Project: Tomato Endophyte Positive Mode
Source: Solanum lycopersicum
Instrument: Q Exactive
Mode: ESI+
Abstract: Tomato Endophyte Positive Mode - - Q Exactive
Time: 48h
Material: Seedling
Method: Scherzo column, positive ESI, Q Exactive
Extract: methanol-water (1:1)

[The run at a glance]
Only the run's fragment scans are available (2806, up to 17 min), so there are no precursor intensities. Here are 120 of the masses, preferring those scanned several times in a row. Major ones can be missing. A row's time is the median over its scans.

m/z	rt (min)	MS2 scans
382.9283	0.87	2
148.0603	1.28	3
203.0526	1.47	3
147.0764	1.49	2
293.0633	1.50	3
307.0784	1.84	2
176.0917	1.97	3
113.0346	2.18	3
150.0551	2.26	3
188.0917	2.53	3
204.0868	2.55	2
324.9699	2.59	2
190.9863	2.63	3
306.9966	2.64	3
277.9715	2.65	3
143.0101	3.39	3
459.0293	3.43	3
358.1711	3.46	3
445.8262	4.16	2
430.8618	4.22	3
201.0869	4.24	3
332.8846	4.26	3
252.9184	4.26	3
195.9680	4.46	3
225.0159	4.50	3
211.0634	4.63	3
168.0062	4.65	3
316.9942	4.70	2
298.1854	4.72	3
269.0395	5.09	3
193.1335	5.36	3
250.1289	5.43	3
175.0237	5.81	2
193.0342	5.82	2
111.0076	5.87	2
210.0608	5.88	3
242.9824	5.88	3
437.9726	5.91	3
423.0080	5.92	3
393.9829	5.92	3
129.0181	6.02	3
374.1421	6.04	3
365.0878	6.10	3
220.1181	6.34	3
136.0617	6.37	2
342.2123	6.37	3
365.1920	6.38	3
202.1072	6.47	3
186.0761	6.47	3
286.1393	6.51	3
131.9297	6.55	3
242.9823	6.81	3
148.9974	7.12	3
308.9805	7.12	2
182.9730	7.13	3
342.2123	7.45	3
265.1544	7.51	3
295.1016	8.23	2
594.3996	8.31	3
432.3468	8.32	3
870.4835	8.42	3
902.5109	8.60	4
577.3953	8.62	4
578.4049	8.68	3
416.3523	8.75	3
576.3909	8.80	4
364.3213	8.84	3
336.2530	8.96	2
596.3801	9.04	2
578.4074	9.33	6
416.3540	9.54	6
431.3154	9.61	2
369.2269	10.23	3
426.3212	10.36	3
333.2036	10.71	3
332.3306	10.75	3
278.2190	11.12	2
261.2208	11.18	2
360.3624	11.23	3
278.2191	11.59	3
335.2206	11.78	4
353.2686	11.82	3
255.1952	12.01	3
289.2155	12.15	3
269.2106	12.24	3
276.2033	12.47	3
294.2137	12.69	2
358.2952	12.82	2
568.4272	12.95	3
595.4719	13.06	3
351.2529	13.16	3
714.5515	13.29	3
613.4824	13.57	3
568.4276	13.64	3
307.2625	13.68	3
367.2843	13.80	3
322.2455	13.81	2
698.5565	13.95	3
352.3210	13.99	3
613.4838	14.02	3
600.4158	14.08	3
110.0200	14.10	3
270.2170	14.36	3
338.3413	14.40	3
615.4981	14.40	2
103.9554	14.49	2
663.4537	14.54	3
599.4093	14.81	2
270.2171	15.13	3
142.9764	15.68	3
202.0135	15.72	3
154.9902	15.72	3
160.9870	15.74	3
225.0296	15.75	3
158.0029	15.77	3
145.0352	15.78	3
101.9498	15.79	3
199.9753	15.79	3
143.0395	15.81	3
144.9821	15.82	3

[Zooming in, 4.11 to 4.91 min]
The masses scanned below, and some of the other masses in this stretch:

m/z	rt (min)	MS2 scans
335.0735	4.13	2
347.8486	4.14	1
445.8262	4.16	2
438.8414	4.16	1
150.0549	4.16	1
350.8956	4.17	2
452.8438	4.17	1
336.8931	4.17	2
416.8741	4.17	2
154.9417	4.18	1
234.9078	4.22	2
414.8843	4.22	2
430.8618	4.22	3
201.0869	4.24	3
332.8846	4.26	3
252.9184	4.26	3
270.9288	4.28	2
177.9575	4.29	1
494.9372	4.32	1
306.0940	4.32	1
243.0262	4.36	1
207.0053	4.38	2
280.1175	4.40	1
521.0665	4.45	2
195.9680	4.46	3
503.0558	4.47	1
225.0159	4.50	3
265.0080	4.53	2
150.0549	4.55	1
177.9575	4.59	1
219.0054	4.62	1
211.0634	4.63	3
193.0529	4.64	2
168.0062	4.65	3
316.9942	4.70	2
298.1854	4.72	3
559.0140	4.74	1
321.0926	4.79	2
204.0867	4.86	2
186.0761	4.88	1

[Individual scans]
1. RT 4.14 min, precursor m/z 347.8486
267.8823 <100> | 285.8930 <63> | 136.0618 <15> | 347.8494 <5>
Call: Reads as inorganic or metal-containing ion.

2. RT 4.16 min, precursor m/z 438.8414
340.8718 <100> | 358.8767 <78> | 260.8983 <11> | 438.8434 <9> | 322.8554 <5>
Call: Reads as inorganic or metal-containing ion.

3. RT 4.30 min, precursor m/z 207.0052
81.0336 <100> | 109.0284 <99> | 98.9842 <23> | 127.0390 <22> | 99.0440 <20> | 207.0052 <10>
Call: Composition C6H8O6P+; not identified further.
Peak formulas, by exact mass: 207.0052 C6H8O6P+ precursor; 127.0390 C6H7O3+ (loss of HPO3); 109.0284 C6H5O2+ (loss of H3PO4); 99.0440 C5H7O2+ (loss of CHO4P); 98.9842 H4O4P+ (loss of C6H4O2); 81.0336 C5H5O+ (loss of CH3O5P)

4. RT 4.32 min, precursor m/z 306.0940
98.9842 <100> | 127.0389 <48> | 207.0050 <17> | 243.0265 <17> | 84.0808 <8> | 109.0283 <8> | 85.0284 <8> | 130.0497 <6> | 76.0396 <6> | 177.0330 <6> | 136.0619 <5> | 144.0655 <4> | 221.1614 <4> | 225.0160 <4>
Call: Ranked ion formulas (unconfirmed): C10H21KNO7+, score 0.19; C13H17NNaO6+, score 0.10. By mass alone: 130.0497 C5H8NO3+, 127.0389 C6H7O3+, 109.0283 C6H5O2+, 85.0284 C4H5O2+, 84.0808 C5H10N+, 76.0396 C2H6NO2+.

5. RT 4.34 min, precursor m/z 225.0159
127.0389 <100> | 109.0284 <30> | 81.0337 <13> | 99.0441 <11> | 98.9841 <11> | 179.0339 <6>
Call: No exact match. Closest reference: Glucosamine 6-phosphate, NC1C(O)OC(COP(=O)(O)O)C(O)C1O ([M+H-2H2O]+ 224.0319), shifted by +0.9840 (+O -HN). Ion formula C6H10O7P+. The scaffold is a hypothesis.
Peak formulas, by exact mass: 127.0389 C6H7O3+ (loss of H3PO4); 109.0284 C6H5O2+; 99.0441 C5H7O2+ (loss of CH3O5P); 81.0337 C5H5O+ (loss of CH5O6P)

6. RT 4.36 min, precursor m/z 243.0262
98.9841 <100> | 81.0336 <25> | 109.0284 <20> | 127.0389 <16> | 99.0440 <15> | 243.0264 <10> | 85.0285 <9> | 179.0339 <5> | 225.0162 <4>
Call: Level 3: related to the [M+H-H2O]+ ion of 6-phosphogluconic acid, O=C(O)C(O)C(O)C(O)C(O)COP(=O)(O)O, with -O (-15.9949 Da). Ion formula C6H12O8P+. Treat the relationship as a lead only.
Peak formulas, by exact mass: 243.0264 C6H12O8P+ precursor; 109.0284 C6H5O2+; 99.0440 C5H7O2+ (loss of CH5O6P); 98.9841 H4O4P+ (loss of C6H8O4); 85.0285 C4H5O2+ (loss of C2H7O6P); 81.0336 C5H5O+

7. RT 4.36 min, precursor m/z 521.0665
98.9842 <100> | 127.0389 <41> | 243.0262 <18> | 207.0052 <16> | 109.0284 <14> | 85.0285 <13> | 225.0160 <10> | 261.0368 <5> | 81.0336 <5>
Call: Composition C12H27O18P2+; not identified further. Class: Organooxygen compounds.
Peak formulas, by exact mass: 261.0368 C6H14O9P+; 243.0262 C6H12O8P+; 225.0160 C6H10O7P+; 207.0052 C6H8O6P+; 127.0389 C6H7O3+; 109.0284 C6H5O2+; 98.9842 H4O4P+; 85.0285 C4H5O2+; 81.0336 C5H5O+

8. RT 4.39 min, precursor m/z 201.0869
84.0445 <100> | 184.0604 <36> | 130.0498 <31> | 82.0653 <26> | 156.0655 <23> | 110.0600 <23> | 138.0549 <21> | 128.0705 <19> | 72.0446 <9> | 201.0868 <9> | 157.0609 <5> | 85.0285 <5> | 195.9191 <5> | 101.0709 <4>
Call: Composition C8H13N2O4+; not identified further.
Peak formulas, by exact mass: 201.0868 C8H13N2O4+ precursor; 184.0604 C8H10NO4+ (loss of NH3); 157.0609 C6H9N2O3+ (loss of C2H4O); 156.0655 C7H10NO3+ (loss of CH3NO); 138.0549 C7H8NO2+ (loss of CH5NO2); 130.0498 C5H8NO3+ (loss of C3H5NO); 128.0705 C6H10NO2+ (loss of C2H3NO2); 110.0600 C6H8NO+ (loss of C2H5NO3); 101.0709 C4H9N2O+ (loss of C4H4O3); 85.0285 C4H5O2+ (loss of C4H8N2O2); 84.0445 C4H6NO+ (loss of C4H7NO3); 82.0653 C5H8N+ (loss of C3H5NO4); 72.0446 C3H6NO+ (loss of C5H7NO3)

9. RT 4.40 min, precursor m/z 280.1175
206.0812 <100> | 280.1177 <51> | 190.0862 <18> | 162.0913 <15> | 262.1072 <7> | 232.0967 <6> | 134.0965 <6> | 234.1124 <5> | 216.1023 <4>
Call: Composition C14H18NO5+; not identified further.
Peak formulas, by exact mass: 280.1177 C14H18NO5+ precursor; 262.1072 C14H16NO4+ (loss of H2O); 234.1124 C13H16NO3+ (loss of CH2O2); 232.0967 C13H14NO3+ (loss of CH4O2); 216.1023 C13H14NO2+ (loss of CH2O2 + H2O); 206.0812 C11H12NO3+ (loss of C3H6O2); 190.0862 C11H12NO2+ (loss of C3H6O3); 162.0913 C10H12NO+ (loss of C4H6O4); 134.0965 C9H12N+ (loss of C5H6O5)

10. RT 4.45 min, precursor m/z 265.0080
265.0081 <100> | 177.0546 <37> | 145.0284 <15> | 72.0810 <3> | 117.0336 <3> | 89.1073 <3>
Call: Composition C6H11NaO8P+; not identified further. This ion alone may not settle the call.

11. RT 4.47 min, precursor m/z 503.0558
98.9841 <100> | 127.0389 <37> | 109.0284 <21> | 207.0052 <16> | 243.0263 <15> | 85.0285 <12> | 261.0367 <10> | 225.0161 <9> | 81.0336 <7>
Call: [M+H]+ of C12H24O17P2; a weak lead is O=P(O)(O)OCC1OC(OC2C(COP(=O)(O)O)OC(O)C(O)C2O)C(O)C(O)C1O or something close to it. Class: Organooxygen compounds.
Structure candidates for C12H24O17P2 [M+H]+, most likely first: O=P(O)(O)OCC1OC(OC2C(COP(=O)(O)O)OC(O)C(O)C2O)C(O)C(O)C1O: 18%; O=P(O)(O)OCC1OC(OC2OC(COP(=O)(O)O)C(O)C(O)C2O)C(O)C(O)C1O: 10%; O=P(O)(O)OCC1OC(OP(=O)(O)OCC2OC(O)C(O)C(O)C2O)C(O)C(O)C1O: 9%; O=C(COP(=O)(O)OCC(=O)C(O)C(O)C(O)COP(=O)(O)O)C(O)C(O)C(O)CO: 9%; O=P(O)(O)OC1C(O)C(O)C(O)C(O)C1OC1C(O)C(O)C(O)C(O)C1OP(=O)(O)O: 5%; other: 49%
Peak formulas, by exact mass: 261.0367 C6H14O9P+; 243.0263 C6H12O8P+; 225.0161 C6H10O7P+; 207.0052 C6H8O6P+; 127.0389 C6H7O3+; 109.0284 C6H5O2+; 98.9841 H4O4P+; 85.0285 C4H5O2+; 81.0336 C5H5O+

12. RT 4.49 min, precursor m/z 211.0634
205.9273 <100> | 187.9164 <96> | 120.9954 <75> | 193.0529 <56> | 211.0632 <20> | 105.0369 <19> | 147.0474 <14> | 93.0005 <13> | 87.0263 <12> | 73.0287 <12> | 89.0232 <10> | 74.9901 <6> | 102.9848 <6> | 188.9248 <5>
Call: C7H15O5S+; most likely C7H14O5S as [M+H]+. No structure assigned.
Peak formulas, by exact mass: 211.0632 C7H15O5S+ precursor; 193.0529 C7H13O4S+ (loss of H2O); 147.0474 C6H11O2S+ (loss of CH2O2 + H2O); 120.9954 C3H5O3S+ (loss of C4H10O2); 105.0369 C4H9OS+ (loss of C3H6O4); 102.9848 C3H3O2S+; 93.0005 C2H5O2S+ (loss of C5H10O3); 89.0232 C3H5O3+ (loss of C4H10O2S); 87.0263 C4H7S+ (loss of C3H8O5); 74.9901 C2H3OS+ (loss of C5H12O4); 73.0287 C3H5O2+ (loss of C4H10O3S)

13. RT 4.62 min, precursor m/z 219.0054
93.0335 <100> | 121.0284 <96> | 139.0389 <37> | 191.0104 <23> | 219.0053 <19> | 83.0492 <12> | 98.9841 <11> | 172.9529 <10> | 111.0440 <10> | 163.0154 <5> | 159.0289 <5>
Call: C7H8O6P+; most likely C7H7O6P as [M+H]+. No structure assigned.
Peak formulas, by exact mass: 219.0053 C7H8O6P+ precursor; 191.0104 C6H8O5P+ (loss of CO); 163.0154 C5H8O4P+ (loss of C2O2); 139.0389 C7H7O3+ (loss of HPO3); 121.0284 C7H5O2+ (loss of H3PO4); 111.0440 C6H7O2+ (loss of CHO4P); 98.9841 H4O4P+ (loss of C7H4O2); 93.0335 C6H5O+ (loss of CH3O5P); 83.0492 C5H7O+ (loss of C2HO5P)

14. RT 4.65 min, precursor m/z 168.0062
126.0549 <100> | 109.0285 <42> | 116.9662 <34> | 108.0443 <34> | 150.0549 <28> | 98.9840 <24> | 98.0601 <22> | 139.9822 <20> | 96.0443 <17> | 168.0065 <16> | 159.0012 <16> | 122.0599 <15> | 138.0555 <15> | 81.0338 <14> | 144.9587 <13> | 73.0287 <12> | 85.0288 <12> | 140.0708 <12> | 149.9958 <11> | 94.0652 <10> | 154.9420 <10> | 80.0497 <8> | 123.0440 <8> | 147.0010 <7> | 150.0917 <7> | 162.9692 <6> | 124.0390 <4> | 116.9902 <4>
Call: Precursor loses H2O to 149.9958. By mass alone: 85.0288 C4H5O2+, 73.0287 C3H5O2+.

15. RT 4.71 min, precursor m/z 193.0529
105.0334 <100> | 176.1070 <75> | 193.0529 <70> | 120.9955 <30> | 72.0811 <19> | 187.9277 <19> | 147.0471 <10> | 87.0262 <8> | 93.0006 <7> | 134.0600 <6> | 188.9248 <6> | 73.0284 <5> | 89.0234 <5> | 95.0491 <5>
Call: This mass peaks at the same time as that of scan 12, and the two masses fit one molecule, C7H14O5S, as [M+H]+ there and [M+H-H2O]+ here. So this ion is probably C7H13O4S+.
Peak formulas, by exact mass: 193.0529 C7H13O4S+ precursor; 147.0471 C6H11O2S+ (loss of CH2O2); 120.9955 C3H5O3S+ (loss of C4H8O); 105.0334 C7H5O+; 95.0491 C6H7O+; 93.0006 C2H5O2S+ (loss of C5H8O2); 89.0234 C3H5O3+ (loss of C4H8OS); 87.0262 C4H7S+ (loss of C3H6O4); 73.0284 C3H5O2+ (loss of C4H8O2S)

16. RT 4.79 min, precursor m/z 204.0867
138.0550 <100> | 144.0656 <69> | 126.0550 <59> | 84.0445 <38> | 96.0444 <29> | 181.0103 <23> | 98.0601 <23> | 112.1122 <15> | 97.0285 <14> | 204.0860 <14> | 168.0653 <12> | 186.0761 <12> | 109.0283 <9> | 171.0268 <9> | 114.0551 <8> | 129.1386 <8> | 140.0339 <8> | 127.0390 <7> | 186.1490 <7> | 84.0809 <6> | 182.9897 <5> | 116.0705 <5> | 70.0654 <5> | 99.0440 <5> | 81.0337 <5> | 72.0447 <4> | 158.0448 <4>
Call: Likely N-acetylglucosamine, CC(=O)NC1C(O)OC(CO)C(O)C1O or a close isomer (C8H15NO6, [M+H-H2O]+).
Structure candidates for C8H15NO6 [M+H-H2O]+, most likely first: N-acetylglucosamine, CC(=O)NC1C(O)OC(CO)C(O)C1O: 44%; N-Acetyl-D-Mannosamine, CC(=O)NC(C=O)C(O)C(O)C(O)CO: 5%; other: 51%
Peak formulas, by exact mass: 204.0860 C8H14NO5+ precursor; 186.0761 C8H12NO4+ (loss of H2O); 168.0653 C8H10NO3+ (loss of 2 H2O); 158.0448 C6H8NO4+ (loss of C2H6O); 144.0656 C6H10NO3+ (loss of C2H4O2); 140.0339 C6H6NO3+; 138.0550 C7H8NO2+; 127.0390 C6H7O3+ (loss of C2H7NO2); 126.0550 C6H8NO2+ (loss of C2H6O3); 116.0705 C5H10NO2+ (loss of C3H4O3); 114.0551 C5H8NO2+ (loss of C3H6O3); 109.0283 C6H5O2+; 99.0440 C5H7O2+ (loss of C3H7NO3); 98.0601 C5H8NO+ (loss of C3H6O4); 97.0285 C5H5O2+ (loss of C3H9NO3); 96.0444 C5H6NO+ (loss of C3H8O4); 84.0809 C5H10N+ (loss of C3H4O5); 84.0445 C4H6NO+ (loss of C4H8O4); 81.0337 C5H5O+ (loss of C3H9NO4); 72.0447 C3H6NO+ (loss of C5H8O4); 70.0654 C4H8N+ (loss of C4H6O5)

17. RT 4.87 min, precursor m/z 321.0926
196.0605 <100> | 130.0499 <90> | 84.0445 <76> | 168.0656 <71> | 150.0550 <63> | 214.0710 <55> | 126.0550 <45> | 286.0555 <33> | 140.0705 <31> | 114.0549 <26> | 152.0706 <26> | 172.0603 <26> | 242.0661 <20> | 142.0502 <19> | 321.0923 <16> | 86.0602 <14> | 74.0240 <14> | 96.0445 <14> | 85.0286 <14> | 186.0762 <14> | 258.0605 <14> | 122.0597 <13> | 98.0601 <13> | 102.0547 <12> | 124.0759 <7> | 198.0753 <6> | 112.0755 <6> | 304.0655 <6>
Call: Composition C11H17N2O9+; not identified further. Class: Carboxylic acids and derivatives.
Peak formulas, by exact mass: 321.0923 C11H17N2O9+ precursor; 304.0655 C11H14NO9+ (loss of NH3); 286.0555 C11H12NO8+ (loss of H2O + NH3); 258.0605 C10H12NO7+ (loss of CH5NO2); 242.0661 C10H12NO6+ (loss of CH5NO3); 214.0710 C9H12NO5+ (loss of C2H5NO4); 198.0753 C9H12NO4+ (loss of C2H5NO5); 196.0605 C9H10NO4+ (loss of C2H7NO5); 186.0762 C8H12NO4+ (loss of C3H5NO5); 172.0603 C7H10NO4+ (loss of C4H7NO5); 168.0656 C8H10NO3+ (loss of C3H7NO6); 152.0706 C8H10NO2+ (loss of C3H7NO7); 150.0550 C8H8NO2+ (loss of C3H9NO7); 142.0502 C6H8NO3+ (loss of C5H9NO6); 140.0705 C7H10NO2+ (loss of C4H7NO7); 130.0499 C5H8NO3+ (loss of C6H9NO6); 126.0550 C6H8NO2+ (loss of C5H9NO7); 124.0759 C7H10NO+ (loss of C4H7NO8); 122.0597 C7H8NO+ (loss of C4H9NO8); 114.0549 C5H8NO2+; 112.0755 C6H10NO+; 102.0547 C4H8NO2+; 98.0601 C5H8NO+; 96.0445 C5H6NO+; 86.0602 C4H8NO+; 85.0286 C4H5O2+; 84.0445 C4H6NO+; 74.0240 C2H4NO2+

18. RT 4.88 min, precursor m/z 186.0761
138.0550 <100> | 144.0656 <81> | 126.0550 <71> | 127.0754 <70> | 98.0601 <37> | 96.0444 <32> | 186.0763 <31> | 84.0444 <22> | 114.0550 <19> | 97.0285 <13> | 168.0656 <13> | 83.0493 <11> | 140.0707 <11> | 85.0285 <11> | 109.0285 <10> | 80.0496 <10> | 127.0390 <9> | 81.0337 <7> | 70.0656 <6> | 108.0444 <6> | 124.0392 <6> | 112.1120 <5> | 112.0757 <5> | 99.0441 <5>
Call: Appears at about the same time as scan 16, and the two masses fit one molecule, C8H15NO6, as [M+H-H2O]+ there and [M+H-2H2O]+ here. The ion is then C8H12NO4+.
Peak formulas, by exact mass: 186.0763 C8H12NO4+ precursor; 168.0656 C8H10NO3+ (loss of H2O); 144.0656 C6H10NO3+ (loss of C2H2O); 140.0707 C7H10NO2+ (loss of CH2O2); 138.0550 C7H8NO2+ (loss of CH4O2); 127.0754 C7H11O2+ (loss of CHNO2); 127.0390 C6H7O3+ (loss of C2H5NO); 126.0550 C6H8NO2+ (loss of C2H4O2); 124.0392 C6H6NO2+ (loss of C2H6O2); 114.0550 C5H8NO2+ (loss of C3H4O2); 112.0757 C6H10NO+ (loss of C2H2O3); 109.0285 C6H5O2+ (loss of C2H7NO2); 108.0444 C6H6NO+ (loss of C2H6O3); 99.0441 C5H7O2+ (loss of C3H5NO2); 98.0601 C5H8NO+ (loss of C3H4O3); 97.0285 C5H5O2+ (loss of C3H7NO2); 96.0444 C5H6NO+ (loss of C3H6O3); 85.0285 C4H5O2+ (loss of C4H7NO2); 84.0444 C4H6NO+ (loss of C4H6O3); 83.0493 C5H7O+ (loss of C3H5NO3); 81.0337 C5H5O+ (loss of C3H7NO3); 80.0496 C5H6N+ (loss of C3H6O4); 70.0656 C4H8N+ (loss of C4H4O4)

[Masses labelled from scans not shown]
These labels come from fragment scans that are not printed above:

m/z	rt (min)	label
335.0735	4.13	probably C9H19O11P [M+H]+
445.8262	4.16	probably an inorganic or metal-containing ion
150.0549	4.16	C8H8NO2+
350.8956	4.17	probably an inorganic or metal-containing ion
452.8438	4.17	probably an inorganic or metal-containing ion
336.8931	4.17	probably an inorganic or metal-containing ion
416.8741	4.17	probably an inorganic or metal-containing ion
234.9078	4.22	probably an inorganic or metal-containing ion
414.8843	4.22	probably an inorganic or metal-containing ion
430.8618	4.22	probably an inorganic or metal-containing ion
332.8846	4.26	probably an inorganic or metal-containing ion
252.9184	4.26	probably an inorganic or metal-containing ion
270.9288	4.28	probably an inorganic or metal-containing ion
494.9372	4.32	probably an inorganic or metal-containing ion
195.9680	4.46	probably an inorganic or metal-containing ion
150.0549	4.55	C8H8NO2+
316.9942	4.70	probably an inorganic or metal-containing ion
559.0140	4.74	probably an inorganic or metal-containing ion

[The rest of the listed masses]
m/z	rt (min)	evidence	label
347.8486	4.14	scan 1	probably an inorganic or metal-containing ion
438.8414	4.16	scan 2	probably an inorganic or metal-containing ion
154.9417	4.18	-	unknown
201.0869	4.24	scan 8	C8H13N2O4+
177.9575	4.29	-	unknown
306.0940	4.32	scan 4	unknown
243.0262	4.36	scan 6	C6H12O8P+
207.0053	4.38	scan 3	C6H8O6P+
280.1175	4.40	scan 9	C14H18NO5+
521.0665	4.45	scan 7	C12H27O18P2+
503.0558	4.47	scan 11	tentatively O=P(O)(O)OCC1OC(OC2C(COP(=O)(O)O)OC(O)C(O)C2O)C(O)C(O)C1O or an isomer, C12H24O17P2 [M+H]+
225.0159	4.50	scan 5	C6H10O7P+
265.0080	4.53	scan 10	probably C6H11NaO8P+
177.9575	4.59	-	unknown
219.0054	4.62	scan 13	probably C7H7O6P [M+H]+
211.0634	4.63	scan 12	probably C7H14O5S [M+H]+
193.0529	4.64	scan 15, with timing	probably [M+H-H2O]+ of the molecule that gives 211.0634 (C7H14O5S)
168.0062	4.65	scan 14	unknown
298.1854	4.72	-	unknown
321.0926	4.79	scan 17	C11H17N2O9+
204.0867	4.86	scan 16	likely N-acetylglucosamine or an isomer, C8H15NO6 [M+H-H2O]+
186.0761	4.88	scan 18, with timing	probably [M+H-2H2O]+ of the molecule that gives 204.0867 (likely N-acetylglucosamine or an isomer)

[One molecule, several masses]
- At 4.63 min, 2 masses probably come from one molecule, C7H14O5S: 211.0634 [M+H]+ and 193.0529 [M+H-H2O]+.
- At 4.86 min, 2 masses probably come from one molecule, likely N-acetylglucosamine or an isomer (C8H15NO6): 204.0867 [M+H-H2O]+ and 186.0761 [M+H-2H2O]+.